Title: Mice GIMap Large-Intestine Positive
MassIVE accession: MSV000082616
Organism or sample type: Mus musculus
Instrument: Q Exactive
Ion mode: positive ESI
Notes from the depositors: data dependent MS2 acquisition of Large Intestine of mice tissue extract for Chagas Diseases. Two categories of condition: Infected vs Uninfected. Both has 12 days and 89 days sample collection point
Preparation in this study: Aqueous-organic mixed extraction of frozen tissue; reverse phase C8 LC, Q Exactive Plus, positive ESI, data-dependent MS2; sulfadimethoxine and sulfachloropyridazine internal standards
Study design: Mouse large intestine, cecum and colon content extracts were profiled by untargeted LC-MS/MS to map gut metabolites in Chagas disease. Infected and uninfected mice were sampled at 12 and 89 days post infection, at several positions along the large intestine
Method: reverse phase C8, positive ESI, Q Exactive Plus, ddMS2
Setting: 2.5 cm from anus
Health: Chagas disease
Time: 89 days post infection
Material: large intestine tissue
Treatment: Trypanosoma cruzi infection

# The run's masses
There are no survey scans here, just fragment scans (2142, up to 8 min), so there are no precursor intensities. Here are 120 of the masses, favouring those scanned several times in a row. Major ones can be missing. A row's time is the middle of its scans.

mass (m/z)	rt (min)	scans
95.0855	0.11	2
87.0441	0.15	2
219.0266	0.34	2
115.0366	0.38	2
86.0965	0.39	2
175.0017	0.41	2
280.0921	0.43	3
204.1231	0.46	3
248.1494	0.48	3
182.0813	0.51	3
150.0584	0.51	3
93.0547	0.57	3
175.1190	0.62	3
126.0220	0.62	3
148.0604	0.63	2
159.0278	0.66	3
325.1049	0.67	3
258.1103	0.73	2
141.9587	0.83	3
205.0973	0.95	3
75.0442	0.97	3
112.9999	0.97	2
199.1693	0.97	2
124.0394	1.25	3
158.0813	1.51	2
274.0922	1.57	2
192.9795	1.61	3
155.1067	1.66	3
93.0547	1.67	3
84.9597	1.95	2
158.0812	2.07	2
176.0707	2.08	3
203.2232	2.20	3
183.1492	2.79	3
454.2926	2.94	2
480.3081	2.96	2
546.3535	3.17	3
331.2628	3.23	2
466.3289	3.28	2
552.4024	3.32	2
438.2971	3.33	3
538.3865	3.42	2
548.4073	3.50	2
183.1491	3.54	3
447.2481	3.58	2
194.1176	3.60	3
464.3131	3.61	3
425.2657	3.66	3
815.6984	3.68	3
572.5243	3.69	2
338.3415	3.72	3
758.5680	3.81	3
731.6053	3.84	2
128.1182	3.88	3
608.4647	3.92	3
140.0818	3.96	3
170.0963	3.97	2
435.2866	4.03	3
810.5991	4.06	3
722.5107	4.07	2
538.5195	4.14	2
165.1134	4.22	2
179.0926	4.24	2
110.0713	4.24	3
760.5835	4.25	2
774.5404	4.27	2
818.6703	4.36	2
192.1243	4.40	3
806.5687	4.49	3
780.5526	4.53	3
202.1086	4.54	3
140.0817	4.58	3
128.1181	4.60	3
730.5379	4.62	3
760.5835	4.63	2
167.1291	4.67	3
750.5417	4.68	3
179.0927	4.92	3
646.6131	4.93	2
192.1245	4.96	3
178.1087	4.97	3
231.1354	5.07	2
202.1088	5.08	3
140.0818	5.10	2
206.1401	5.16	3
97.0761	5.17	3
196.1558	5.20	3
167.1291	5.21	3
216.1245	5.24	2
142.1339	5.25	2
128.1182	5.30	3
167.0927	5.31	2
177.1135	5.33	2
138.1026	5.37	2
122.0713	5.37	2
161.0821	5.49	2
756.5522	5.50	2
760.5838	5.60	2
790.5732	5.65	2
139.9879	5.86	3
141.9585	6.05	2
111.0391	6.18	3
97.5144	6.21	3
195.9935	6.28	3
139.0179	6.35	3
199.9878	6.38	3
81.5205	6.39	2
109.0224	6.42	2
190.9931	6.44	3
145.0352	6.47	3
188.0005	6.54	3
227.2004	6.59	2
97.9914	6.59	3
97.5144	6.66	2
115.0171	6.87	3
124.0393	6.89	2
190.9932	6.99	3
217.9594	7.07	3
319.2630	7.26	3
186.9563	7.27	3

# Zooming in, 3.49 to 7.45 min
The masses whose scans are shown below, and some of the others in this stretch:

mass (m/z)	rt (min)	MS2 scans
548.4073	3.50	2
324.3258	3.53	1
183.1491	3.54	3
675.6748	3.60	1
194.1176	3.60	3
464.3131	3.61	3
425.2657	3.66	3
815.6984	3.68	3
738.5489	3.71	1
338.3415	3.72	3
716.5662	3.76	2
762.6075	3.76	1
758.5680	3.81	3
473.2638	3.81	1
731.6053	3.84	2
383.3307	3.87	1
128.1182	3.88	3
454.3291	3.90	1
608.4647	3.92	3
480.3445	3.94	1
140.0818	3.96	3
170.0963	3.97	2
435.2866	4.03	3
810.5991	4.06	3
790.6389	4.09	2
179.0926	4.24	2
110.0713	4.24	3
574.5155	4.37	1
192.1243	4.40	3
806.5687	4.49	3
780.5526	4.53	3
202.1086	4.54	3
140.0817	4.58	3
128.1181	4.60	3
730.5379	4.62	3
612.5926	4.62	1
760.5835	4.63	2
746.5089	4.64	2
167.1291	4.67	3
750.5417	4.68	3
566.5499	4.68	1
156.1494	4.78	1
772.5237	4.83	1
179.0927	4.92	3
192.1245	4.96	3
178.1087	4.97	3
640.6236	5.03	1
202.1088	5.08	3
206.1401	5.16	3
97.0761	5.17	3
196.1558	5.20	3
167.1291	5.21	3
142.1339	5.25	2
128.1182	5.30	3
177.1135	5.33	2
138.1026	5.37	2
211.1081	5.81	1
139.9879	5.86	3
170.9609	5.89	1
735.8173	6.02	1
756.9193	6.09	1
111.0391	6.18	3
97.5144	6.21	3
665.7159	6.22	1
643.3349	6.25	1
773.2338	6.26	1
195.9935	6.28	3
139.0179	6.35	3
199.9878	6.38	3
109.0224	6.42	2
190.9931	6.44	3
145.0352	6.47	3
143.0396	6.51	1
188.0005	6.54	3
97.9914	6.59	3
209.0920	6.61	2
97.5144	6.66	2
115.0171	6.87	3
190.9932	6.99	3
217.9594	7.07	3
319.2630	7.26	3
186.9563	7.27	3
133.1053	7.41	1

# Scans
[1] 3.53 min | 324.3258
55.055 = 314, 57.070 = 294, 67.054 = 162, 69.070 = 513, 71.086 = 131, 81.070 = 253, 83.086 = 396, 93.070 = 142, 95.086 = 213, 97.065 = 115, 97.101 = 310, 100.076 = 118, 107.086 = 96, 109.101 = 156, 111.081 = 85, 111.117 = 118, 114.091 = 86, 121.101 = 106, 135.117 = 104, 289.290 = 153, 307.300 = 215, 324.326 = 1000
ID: Probably FA 21:1 amide, C21H41NO, as [M+H]+. (p = 0.75).
Peak formulas, by exact mass: 324.326 precursor; 307.300 C21H39O+; 289.290 C21H37+; 135.117 C10H15+; 121.101 C9H13+; 114.091 C6H12NO+; 111.117 C8H15+; 111.081 C7H11O+; 109.101 C8H13+; 107.086 C8H11+; 100.076 C5H10NO+; 97.101 C7H13+; 97.065 C6H9O+; 95.086 C7H11+; 93.070 C7H9+; 83.086 C6H11+; 81.070 C6H9+; 71.086 C5H11+; 69.070 C5H9+; 67.054 C5H7+; 57.070 C4H9+; 55.055 C4H7+

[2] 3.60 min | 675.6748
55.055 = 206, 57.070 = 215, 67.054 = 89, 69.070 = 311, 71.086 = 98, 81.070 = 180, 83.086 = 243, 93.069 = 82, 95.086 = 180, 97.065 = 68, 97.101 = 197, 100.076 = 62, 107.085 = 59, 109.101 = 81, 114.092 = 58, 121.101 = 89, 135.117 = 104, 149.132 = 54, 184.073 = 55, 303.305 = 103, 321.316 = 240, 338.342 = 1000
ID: Tentative composition C44H87N2O2+. This scan alone may not settle the call. (p = 0.81).
Peak formulas, by exact mass: 338.342 C22H44NO+; 321.316 C22H41O+; 303.305 C22H39+; 149.132 C11H17+; 135.117 C10H15+; 121.101 C9H13+; 114.092 C6H12NO+; 109.101 C8H13+; 107.085 C8H11+; 100.076 C5H10NO+; 97.101 C7H13+; 97.065 C6H9O+; 95.086 C7H11+; 93.069 C7H9+; 83.086 C6H11+; 81.070 C6H9+; 71.086 C5H11+; 69.070 C5H9+; 67.054 C5H7+; 57.070 C4H9+; 55.055 C4H7+

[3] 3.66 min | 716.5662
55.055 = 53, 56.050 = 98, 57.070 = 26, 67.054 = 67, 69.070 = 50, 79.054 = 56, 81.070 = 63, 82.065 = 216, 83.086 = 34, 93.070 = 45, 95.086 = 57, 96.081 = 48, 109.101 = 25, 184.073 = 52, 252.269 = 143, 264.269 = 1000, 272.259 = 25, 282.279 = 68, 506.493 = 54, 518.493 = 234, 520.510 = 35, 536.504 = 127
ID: Probably HexCer 34:1;O3, C40H77NO9, as [M+H]+. (p = 0.71).
Peak formulas, by exact mass: 536.504 C34H66NO3+; 518.493 C34H64NO2+; 506.493 C33H64NO2+; 282.279 C18H36NO+; 264.269 C18H34N+; 252.269 C17H34N+; 96.081 C6H10N+; 95.086 C7H11+; 93.070 C7H9+; 82.065 C5H8N+; 81.070 C6H9+; 79.054 C6H7+; 69.070 C5H9+; 67.054 C5H7+; 56.050 C3H6N+; 55.055 C4H7+

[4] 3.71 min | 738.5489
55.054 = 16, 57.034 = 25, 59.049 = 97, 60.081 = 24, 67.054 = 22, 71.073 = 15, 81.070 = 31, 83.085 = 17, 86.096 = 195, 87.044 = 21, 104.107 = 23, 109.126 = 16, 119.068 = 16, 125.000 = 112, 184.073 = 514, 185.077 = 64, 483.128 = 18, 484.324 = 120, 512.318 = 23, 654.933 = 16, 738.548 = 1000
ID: Appears at about the same time as scan 3, and together they fit one molecule, C40H77NO9, as [M+H]+ there and [M+Na]+ here. Going by this scan only: By mass alone: 86.096 C5H12N+, 81.070 C6H9+, 59.049 C3H7O+. Candidate ion formulas, none certain: C40H77NNaO9+ 0.26. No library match.

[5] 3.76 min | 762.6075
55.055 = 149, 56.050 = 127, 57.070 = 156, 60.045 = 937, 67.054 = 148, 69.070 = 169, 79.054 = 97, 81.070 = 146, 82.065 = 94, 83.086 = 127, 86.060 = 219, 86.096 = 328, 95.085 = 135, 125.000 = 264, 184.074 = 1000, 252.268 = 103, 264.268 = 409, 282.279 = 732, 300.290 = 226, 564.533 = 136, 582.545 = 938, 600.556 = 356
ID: Neutral losses: C6H10O5 to 600.556, C6H12O6 to 582.545. By mass alone: 95.085 C7H11+, 86.096 C5H12N+, 86.060 C4H8NO+, 83.086 C6H11+, 82.065 C5H8N+, 81.070 C6H9+, 79.054 C6H7+, 69.070 C5H9+, 67.054 C5H7+, 60.045 C2H6NO+, 57.070 C4H9+, 56.050 C3H6N+, 55.055 C4H7+. No formula scored well. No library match.

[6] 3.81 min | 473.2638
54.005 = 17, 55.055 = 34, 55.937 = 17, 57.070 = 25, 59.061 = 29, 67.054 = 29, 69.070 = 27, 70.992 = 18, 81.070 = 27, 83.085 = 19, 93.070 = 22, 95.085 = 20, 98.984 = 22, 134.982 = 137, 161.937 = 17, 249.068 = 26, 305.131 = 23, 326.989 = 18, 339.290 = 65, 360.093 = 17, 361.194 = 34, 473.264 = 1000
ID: C22H43NaO7P+; most likely C22H43O7P as [M+Na]+. No structure assigned. This scan alone may not settle the call. (p = 0.90).
Possible structures for C22H43O7P [M+Na]+ (probability): CCCCCCCCC=CCCCCCCCC(=O)OCC(O)COP(=O)(O)OC (44%); CCCCCCCCC=CCCCCCCCC(=O)OC(CO)COP(=O)(O)OC (6%); not listed (50%)
Peak formulas, by exact mass: 473.264 precursor; 339.290 C21H39O3+; 134.982 CH5NaO4P+; 95.085 C7H11+; 93.070 C7H9+; 83.085 C6H11+; 81.070 C6H9+; 69.070 C5H9+; 67.054 C5H7+; 57.070 C4H9+; 55.055 C4H7+

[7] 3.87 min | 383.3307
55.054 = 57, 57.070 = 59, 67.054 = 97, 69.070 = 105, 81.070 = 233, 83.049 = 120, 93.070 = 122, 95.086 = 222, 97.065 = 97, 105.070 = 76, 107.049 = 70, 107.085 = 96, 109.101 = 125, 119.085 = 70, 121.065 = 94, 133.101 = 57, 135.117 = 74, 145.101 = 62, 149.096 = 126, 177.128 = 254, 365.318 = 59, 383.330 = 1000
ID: Tentatively CC(C)CCCC(C)C1CCC2C3=CC=C4CC(=O)CCC4(C)C3CCC21C (C27H42O, [M+H]+). (p = 0.69).
Possible structures for C27H42O [M+H]+ (probability): CC(C)CCCC(C)C1CCC2C3=CC=C4CC(=O)CCC4(C)C3CCC21C (69%); not listed (31%)
Peak formulas, by exact mass: 383.330 precursor; 177.128 C12H17O+; 149.096 C10H13O+; 145.101 C11H13+; 135.117 C10H15+; 133.101 C10H13+; 121.065 C8H9O+; 119.085 C9H11+; 109.101 C8H13+; 107.085 C8H11+; 107.049 C7H7O+; 105.070 C8H9+; 97.065 C6H9O+; 95.086 C7H11+; 93.070 C7H9+; 83.049 C5H7O+; 81.070 C6H9+; 69.070 C5H9+; 67.054 C5H7+; 57.070 C4H9+; 55.054 C4H7+

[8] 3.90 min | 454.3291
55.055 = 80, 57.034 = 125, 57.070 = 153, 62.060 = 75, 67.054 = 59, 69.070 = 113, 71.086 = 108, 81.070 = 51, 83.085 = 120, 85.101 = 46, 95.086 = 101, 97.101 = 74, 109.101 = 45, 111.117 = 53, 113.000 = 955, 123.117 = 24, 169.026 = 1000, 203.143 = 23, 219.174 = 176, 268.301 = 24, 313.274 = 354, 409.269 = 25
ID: Tentative composition C22H49NO6P+. (p = 0.54).
Peak formulas, by exact mass: 313.274 C19H37O3+; 219.174 C15H23O+; 169.026 C4H10O5P+; 113.000 CH6O4P+; 111.117 C8H15+; 109.101 C8H13+; 97.101 C7H13+; 95.086 C7H11+; 85.101 C6H13+; 83.085 C6H11+; 81.070 C6H9+; 71.086 C5H11+; 69.070 C5H9+; 67.054 C5H7+; 62.060 C2H8NO+; 57.070 C4H9+; 57.034 C3H5O+; 55.055 C4H7+

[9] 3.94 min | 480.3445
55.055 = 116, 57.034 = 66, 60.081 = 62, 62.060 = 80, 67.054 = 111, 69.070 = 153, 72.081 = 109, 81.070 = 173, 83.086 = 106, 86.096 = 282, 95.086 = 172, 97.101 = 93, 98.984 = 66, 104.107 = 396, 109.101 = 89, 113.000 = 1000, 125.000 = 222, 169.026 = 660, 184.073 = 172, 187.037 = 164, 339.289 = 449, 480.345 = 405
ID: Probably LPC O-16:1, C24H50NO6P, as [M+H]+. (p = 0.84).
Peak formulas, by exact mass: 480.345 precursor; 339.289 C21H39O3+; 187.037 C4H12O6P+; 184.073 C5H15NO4P+; 169.026 C4H10O5P+; 125.000 C2H6O4P+; 113.000 CH6O4P+; 109.101 C8H13+; 104.107 C5H14NO+; 98.984 H4O4P+; 97.101 C7H13+; 95.086 C7H11+; 86.096 C5H12N+; 83.086 C6H11+; 81.070 C6H9+; 72.081 C4H10N+; 69.070 C5H9+; 67.054 C5H7+; 62.060 C2H8NO+; 60.081 C3H10N+; 57.034 C3H5O+; 55.055 C4H7+

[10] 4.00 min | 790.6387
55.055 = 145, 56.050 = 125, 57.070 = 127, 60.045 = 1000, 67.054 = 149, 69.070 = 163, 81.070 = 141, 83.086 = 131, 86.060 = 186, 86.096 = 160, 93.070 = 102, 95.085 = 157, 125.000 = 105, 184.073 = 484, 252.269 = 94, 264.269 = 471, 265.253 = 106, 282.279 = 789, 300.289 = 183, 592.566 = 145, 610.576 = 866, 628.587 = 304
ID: Neutral losses: C6H10O5 to 628.587, C6H12O6 to 610.576. By mass alone: 95.085 C7H11+, 93.070 C7H9+, 86.096 C5H12N+, 86.060 C4H8NO+, 83.086 C6H11+, 81.070 C6H9+, 69.070 C5H9+, 67.054 C5H7+, 60.045 C2H6NO+, 57.070 C4H9+, 56.050 C3H6N+, 55.055 C4H7+. No formula scored well. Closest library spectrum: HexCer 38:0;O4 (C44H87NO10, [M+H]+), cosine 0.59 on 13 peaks; too weak to name it. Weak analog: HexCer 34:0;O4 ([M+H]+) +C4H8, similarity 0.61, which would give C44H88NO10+.

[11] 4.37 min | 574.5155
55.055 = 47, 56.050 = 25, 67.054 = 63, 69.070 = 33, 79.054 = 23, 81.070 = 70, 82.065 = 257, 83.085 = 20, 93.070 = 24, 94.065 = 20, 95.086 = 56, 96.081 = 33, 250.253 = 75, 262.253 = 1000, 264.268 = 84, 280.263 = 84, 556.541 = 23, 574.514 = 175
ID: By mass alone: 95.086 C7H11+, 82.065 C5H8N+, 81.070 C6H9+, 67.054 C5H7+. Candidate ion formulas, none certain: C32H68N3O5+ 0.15. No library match.

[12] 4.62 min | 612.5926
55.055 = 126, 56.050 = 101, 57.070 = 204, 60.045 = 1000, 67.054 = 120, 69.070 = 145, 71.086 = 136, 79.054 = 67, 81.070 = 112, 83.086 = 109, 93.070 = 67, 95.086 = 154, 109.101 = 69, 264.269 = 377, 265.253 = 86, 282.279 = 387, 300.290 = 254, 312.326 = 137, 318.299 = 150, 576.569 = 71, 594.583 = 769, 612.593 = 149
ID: Tentatively the lipid Cer 38:0;O3 (C38H77NO4, [M+H]+). (p = 0.68).
Peak formulas, by exact mass: 612.593 precursor; 594.583 C38H76NO3+; 312.326 C20H42NO+; 300.290 C18H38NO2+; 282.279 C18H36NO+; 265.253 C18H33O+; 264.269 C18H34N+; 109.101 C8H13+; 95.086 C7H11+; 93.070 C7H9+; 83.086 C6H11+; 81.070 C6H9+; 79.054 C6H7+; 71.086 C5H11+; 69.070 C5H9+; 67.054 C5H7+; 60.045 C2H6NO+; 57.070 C4H9+; 56.050 C3H6N+; 55.055 C4H7+

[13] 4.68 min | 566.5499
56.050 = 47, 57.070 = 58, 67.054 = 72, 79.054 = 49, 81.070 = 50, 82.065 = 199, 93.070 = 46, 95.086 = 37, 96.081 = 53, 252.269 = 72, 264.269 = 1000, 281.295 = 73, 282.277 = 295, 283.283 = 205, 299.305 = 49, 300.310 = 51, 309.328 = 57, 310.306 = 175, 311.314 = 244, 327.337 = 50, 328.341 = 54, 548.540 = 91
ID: Tentatively the lipid Cer 36:1;O2 (C36H71NO3, [M+H]+). (p = 0.55).
Peak formulas, by exact mass: 548.540 C36H70NO2+; 264.269 C18H34N+; 252.269 C17H34N+; 96.081 C6H10N+; 93.070 C7H9+; 82.065 C5H8N+; 81.070 C6H9+; 79.054 C6H7+; 67.054 C5H7+; 57.070 C4H9+; 56.050 C3H6N+

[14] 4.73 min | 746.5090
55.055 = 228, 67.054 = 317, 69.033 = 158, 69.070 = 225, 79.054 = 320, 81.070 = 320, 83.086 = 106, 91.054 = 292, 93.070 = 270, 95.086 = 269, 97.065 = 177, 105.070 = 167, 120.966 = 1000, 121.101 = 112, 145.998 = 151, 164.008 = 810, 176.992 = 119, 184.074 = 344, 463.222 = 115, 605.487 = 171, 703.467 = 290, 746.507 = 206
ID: Tentative composition C41H74NNaO7P+. (p = 0.72).
Peak formulas, by exact mass: 746.507 precursor; 703.467 C39H69NaO7P+; 463.222 C23H37NaO6P+; 176.992 C3H7NaO5P+; 164.008 C2H8NNaO4P+; 145.998 C2H6NNaO3P+; 121.101 C9H13+; 105.070 C8H9+; 97.065 C6H9O+; 95.086 C7H11+; 93.070 C7H9+; 91.054 C7H7+; 83.086 C6H11+; 81.070 C6H9+; 79.054 C6H7+; 69.070 C5H9+; 69.033 C4H5O+; 67.054 C5H7+; 55.055 C4H7+

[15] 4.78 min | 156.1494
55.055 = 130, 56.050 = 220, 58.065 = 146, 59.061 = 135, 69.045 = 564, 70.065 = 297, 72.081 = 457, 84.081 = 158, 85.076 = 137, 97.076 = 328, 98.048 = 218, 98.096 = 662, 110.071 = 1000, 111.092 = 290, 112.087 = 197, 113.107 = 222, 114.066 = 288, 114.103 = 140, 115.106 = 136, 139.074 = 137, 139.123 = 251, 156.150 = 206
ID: C8H18N3+; most likely C8H17N3 as [M+H]+. No structure assigned. (p = 0.80).
Peak formulas, by exact mass: 156.150 precursor; 139.123 C8H15N2+; 114.103 C5H12N3+; 113.107 C6H13N2+; 112.087 C5H10N3+; 111.092 C6H11N2+; 98.096 C6H12N+; 97.076 C5H9N2+; 85.076 C4H9N2+; 84.081 C5H10N+; 72.081 C4H10N+; 70.065 C4H8N+; 69.045 C3H5N2+; 59.061 C2H7N2+; 58.065 C3H8N+; 56.050 C3H6N+; 55.055 C4H7+

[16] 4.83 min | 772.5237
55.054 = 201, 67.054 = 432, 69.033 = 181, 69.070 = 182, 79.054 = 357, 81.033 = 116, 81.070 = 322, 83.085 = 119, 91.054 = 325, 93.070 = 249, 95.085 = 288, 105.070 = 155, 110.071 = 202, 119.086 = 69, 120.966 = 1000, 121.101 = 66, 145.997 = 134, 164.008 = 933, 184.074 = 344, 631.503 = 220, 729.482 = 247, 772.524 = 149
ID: By mass alone: 121.101 C9H13+, 119.086 C9H11+, 110.071 C5H8N3+, 105.070 C8H9+, 95.085 C7H11+, 93.070 C7H9+, 91.054 C7H7+, 83.085 C6H11+, 81.070 C6H9+, 81.033 C5H5O+, 79.054 C6H7+, 69.070 C5H9+, 69.033 C4H5O+, 67.054 C5H7+, 55.054 C4H7+. No formula scored well. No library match.

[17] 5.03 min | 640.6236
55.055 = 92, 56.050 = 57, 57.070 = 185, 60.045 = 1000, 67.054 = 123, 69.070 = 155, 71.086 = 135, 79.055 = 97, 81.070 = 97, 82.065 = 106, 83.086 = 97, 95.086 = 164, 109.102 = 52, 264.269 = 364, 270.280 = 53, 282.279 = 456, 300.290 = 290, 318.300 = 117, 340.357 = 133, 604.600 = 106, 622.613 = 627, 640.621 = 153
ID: Tentatively the lipid Cer 40:0;O3 (C40H81NO4, [M+H]+). (p = 0.62).
Peak formulas, by exact mass: 640.621 precursor; 622.613 C40H80NO3+; 340.357 C22H46NO+; 318.300 C18H40NO3+; 300.290 C18H38NO2+; 282.279 C18H36NO+; 264.269 C18H34N+; 109.102 C8H13+; 95.086 C7H11+; 83.086 C6H11+; 82.065 C5H8N+; 81.070 C6H9+; 79.055 C6H7+; 71.086 C5H11+; 69.070 C5H9+; 67.054 C5H7+; 60.045 C2H6NO+; 57.070 C4H9+; 56.050 C3H6N+; 55.055 C4H7+

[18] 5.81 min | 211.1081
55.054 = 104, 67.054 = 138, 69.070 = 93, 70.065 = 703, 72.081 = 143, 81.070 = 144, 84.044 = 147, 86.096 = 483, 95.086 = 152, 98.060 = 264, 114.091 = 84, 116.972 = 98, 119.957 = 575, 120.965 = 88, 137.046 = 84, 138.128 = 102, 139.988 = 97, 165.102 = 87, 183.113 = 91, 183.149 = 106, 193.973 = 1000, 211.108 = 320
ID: Tentative composition C10H15N2O3+. (p = 0.69).
Peak formulas, by exact mass: 211.108 precursor; 183.113 C9H15N2O2+; 165.102 C9H13N2O+; 114.091 C6H12NO+; 98.060 C5H8NO+; 95.086 C7H11+; 86.096 C5H12N+; 84.044 C4H6NO+; 81.070 C6H9+; 72.081 C4H10N+; 70.065 C4H8N+; 69.070 C5H9+; 67.054 C5H7+; 55.054 C4H7+

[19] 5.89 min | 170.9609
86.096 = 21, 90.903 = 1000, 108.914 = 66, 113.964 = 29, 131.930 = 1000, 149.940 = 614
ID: Likely inorganic or metal-containing ion. (p = 0.80)

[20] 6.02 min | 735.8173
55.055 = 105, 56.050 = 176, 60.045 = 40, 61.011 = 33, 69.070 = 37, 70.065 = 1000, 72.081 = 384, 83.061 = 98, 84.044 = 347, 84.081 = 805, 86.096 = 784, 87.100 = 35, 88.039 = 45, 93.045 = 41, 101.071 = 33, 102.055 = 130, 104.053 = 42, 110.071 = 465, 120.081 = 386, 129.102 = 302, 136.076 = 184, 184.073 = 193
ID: By mass alone: 136.076 C8H10NO+, 129.102 C6H13N2O+, 120.081 C8H10N+, 110.071 C5H8N3+, 102.055 C4H8NO2+, 86.096 C5H12N+, 84.081 C5H10N+, 84.044 C4H6NO+, 83.061 C4H7N2+, 72.081 C4H10N+, 70.065 C4H8N+, 56.050 C3H6N+, 55.055 C4H7+. No formula scored well. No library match.

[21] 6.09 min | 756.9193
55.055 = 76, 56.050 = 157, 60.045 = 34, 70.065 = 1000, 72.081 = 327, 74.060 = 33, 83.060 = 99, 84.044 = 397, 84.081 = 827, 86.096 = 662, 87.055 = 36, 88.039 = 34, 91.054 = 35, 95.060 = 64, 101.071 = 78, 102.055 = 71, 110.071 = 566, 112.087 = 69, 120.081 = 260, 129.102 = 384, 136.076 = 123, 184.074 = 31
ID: By mass alone: 136.076 C8H10NO+, 129.102 C6H13N2O+, 120.081 C8H10N+, 112.087 C5H10N3+, 110.071 C5H8N3+, 102.055 C4H8NO2+, 101.071 C4H9N2O+, 95.060 C5H7N2+, 86.096 C5H12N+, 84.081 C5H10N+, 84.044 C4H6NO+, 83.060 C4H7N2+, 72.081 C4H10N+, 70.065 C4H8N+, 56.050 C3H6N+, 55.055 C4H7+. No formula scored well. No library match.

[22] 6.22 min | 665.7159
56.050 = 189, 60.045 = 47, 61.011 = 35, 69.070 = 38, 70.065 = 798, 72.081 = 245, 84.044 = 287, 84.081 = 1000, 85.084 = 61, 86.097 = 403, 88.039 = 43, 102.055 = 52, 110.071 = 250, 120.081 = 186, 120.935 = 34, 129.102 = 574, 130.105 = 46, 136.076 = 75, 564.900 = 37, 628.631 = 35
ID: By mass alone: 136.076 C8H10NO+, 129.102 C6H13N2O+, 120.081 C8H10N+, 110.071 C5H8N3+, 102.055 C4H8NO2+, 86.097 C5H12N+, 84.081 C5H10N+, 84.044 C4H6NO+, 72.081 C4H10N+, 70.065 C4H8N+, 56.050 C3H6N+. No formula scored well. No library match.

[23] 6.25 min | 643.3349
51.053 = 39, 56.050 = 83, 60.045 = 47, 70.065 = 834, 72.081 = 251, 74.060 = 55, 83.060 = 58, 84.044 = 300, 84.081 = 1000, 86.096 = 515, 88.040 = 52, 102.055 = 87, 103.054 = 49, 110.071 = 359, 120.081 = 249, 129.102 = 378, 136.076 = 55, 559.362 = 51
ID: By mass alone: 136.076 C8H10NO+, 129.102 C6H13N2O+, 120.081 C8H10N+, 110.071 C5H8N3+, 102.055 C4H8NO2+, 88.040 C3H6NO2+, 86.096 C5H12N+, 84.081 C5H10N+, 84.044 C4H6NO+, 83.060 C4H7N2+, 74.060 C3H8NO+, 72.081 C4H10N+, 70.065 C4H8N+, 56.050 C3H6N+. No formula scored well. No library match.

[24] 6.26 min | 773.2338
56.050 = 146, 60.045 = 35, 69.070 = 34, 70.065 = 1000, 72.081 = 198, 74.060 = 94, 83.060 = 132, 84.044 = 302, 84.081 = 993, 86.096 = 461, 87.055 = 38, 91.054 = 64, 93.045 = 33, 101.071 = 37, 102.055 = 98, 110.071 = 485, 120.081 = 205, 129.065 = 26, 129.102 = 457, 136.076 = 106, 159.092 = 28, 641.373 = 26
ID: By mass alone: 136.076 C8H10NO+, 129.102 C6H13N2O+, 120.081 C8H10N+, 110.071 C5H8N3+, 102.055 C4H8NO2+, 91.054 C7H7+, 86.096 C5H12N+, 84.081 C5H10N+, 84.044 C4H6NO+, 83.060 C4H7N2+, 74.060 C3H8NO+, 72.081 C4H10N+, 70.065 C4H8N+, 56.050 C3H6N+. No formula scored well. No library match.

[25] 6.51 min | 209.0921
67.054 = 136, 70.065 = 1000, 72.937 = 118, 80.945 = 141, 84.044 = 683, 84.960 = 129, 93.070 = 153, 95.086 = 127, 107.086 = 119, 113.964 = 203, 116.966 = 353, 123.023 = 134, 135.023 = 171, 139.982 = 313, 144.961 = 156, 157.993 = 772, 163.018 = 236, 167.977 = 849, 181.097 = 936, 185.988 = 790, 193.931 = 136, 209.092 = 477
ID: Tentative composition C10H13N2O3+.

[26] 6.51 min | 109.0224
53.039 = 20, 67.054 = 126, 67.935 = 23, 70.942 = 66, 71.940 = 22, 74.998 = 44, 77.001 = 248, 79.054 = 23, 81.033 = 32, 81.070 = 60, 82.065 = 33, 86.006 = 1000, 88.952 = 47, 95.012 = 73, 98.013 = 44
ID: No formula scored well. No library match.

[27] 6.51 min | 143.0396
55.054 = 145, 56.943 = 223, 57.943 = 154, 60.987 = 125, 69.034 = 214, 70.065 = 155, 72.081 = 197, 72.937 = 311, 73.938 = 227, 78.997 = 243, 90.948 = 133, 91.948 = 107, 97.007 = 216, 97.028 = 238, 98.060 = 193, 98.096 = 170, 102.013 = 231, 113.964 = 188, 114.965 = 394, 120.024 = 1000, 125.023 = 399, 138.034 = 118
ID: By mass alone: 98.060 C5H8NO+, 70.065 C4H8N+, 69.034 C4H5O+. No formula scored well. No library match.

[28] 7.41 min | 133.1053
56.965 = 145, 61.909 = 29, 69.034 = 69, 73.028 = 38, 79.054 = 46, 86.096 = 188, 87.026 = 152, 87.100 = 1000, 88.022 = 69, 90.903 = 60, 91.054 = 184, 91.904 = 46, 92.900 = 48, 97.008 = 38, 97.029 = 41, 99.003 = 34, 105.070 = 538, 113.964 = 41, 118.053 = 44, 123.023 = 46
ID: Composition C6H14NO2+; not identified further. The selected precursor is its M+1 isotope peak.

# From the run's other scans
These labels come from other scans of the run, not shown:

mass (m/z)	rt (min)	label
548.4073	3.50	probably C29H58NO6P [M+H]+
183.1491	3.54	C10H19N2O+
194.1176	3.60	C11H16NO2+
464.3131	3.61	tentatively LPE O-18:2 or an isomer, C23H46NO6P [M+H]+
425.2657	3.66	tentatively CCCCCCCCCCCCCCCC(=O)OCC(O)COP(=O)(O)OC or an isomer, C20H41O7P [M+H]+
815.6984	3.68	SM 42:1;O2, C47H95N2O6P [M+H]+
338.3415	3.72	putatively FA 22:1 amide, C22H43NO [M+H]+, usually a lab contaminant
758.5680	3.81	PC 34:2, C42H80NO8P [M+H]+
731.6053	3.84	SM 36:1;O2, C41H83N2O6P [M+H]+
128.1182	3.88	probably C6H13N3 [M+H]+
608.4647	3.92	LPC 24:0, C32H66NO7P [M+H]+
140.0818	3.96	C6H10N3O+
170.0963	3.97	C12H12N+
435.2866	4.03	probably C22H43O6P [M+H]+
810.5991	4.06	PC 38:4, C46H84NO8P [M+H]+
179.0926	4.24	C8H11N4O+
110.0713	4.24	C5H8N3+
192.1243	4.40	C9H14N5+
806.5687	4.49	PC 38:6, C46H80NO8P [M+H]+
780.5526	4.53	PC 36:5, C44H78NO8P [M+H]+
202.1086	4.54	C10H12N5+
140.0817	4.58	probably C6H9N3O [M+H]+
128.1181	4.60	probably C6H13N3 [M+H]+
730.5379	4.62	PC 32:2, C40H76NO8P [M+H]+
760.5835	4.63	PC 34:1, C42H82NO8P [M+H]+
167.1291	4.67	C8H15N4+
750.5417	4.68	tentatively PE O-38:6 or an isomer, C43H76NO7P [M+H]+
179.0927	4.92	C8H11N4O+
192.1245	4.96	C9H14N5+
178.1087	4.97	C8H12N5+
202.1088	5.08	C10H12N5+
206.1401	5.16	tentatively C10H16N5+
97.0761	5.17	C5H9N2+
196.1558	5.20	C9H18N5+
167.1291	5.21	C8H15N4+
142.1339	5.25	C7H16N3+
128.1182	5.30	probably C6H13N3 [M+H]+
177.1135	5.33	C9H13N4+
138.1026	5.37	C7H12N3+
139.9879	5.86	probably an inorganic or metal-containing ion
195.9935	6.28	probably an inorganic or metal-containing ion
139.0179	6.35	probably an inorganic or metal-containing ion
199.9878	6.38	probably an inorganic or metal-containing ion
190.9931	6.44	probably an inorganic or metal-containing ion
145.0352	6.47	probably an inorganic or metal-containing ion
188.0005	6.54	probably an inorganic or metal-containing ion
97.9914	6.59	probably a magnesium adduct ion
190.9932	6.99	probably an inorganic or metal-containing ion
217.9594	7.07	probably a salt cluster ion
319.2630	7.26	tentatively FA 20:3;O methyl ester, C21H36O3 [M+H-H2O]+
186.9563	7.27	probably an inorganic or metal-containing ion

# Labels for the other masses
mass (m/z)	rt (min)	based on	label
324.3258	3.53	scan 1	likely FA 21:1 amide, C21H41NO [M+H]+
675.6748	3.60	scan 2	tentatively C44H87N2O2+
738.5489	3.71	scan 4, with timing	probably [M+Na]+ of the molecule that gives 716.5662 (likely HexCer 34:1;O3)
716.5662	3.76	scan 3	likely HexCer 34:1;O3, C40H77NO9 [M+H]+
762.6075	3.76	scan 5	unlabelled
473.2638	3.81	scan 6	probably C22H43O7P [M+Na]+
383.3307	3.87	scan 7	tentatively CC(C)CCCC(C)C1CCC2C3=CC=C4CC(=O)CCC4(C)C3CCC21C, C27H42O [M+H]+
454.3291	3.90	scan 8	tentatively C22H49NO6P+
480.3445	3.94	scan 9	likely LPC O-16:1, C24H50NO6P [M+H]+
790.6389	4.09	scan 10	unlabelled
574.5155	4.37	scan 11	unlabelled
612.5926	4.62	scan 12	tentatively Cer 38:0;O3, C38H77NO4 [M+H]+
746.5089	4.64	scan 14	tentatively C41H74NNaO7P+
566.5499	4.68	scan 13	tentatively Cer 36:1;O2, C36H71NO3 [M+H]+
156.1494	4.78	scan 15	probably C8H17N3 [M+H]+
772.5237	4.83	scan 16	unlabelled
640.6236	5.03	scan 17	tentatively Cer 40:0;O3, C40H81NO4 [M+H]+
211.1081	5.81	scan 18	tentatively C10H15N2O3+
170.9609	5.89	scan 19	probably an inorganic or metal-containing ion
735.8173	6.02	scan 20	unlabelled
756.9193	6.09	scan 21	unlabelled
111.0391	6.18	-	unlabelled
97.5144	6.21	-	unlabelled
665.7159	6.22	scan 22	unlabelled
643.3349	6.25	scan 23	unlabelled
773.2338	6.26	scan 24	unlabelled
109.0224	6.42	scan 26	unlabelled
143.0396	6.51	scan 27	unlabelled
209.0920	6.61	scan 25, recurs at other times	tentatively C10H13N2O3+ (perhaps background, or a peak's tail)
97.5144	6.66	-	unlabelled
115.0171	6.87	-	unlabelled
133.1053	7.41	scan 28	perhaps an isotope peak of C6H14NO2+

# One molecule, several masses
- At 3.76 min, 2 masses probably come from one molecule, likely HexCer 34:1;O3 (C40H77NO9): 716.5662 [M+H]+ and 738.5489 [M+Na]+.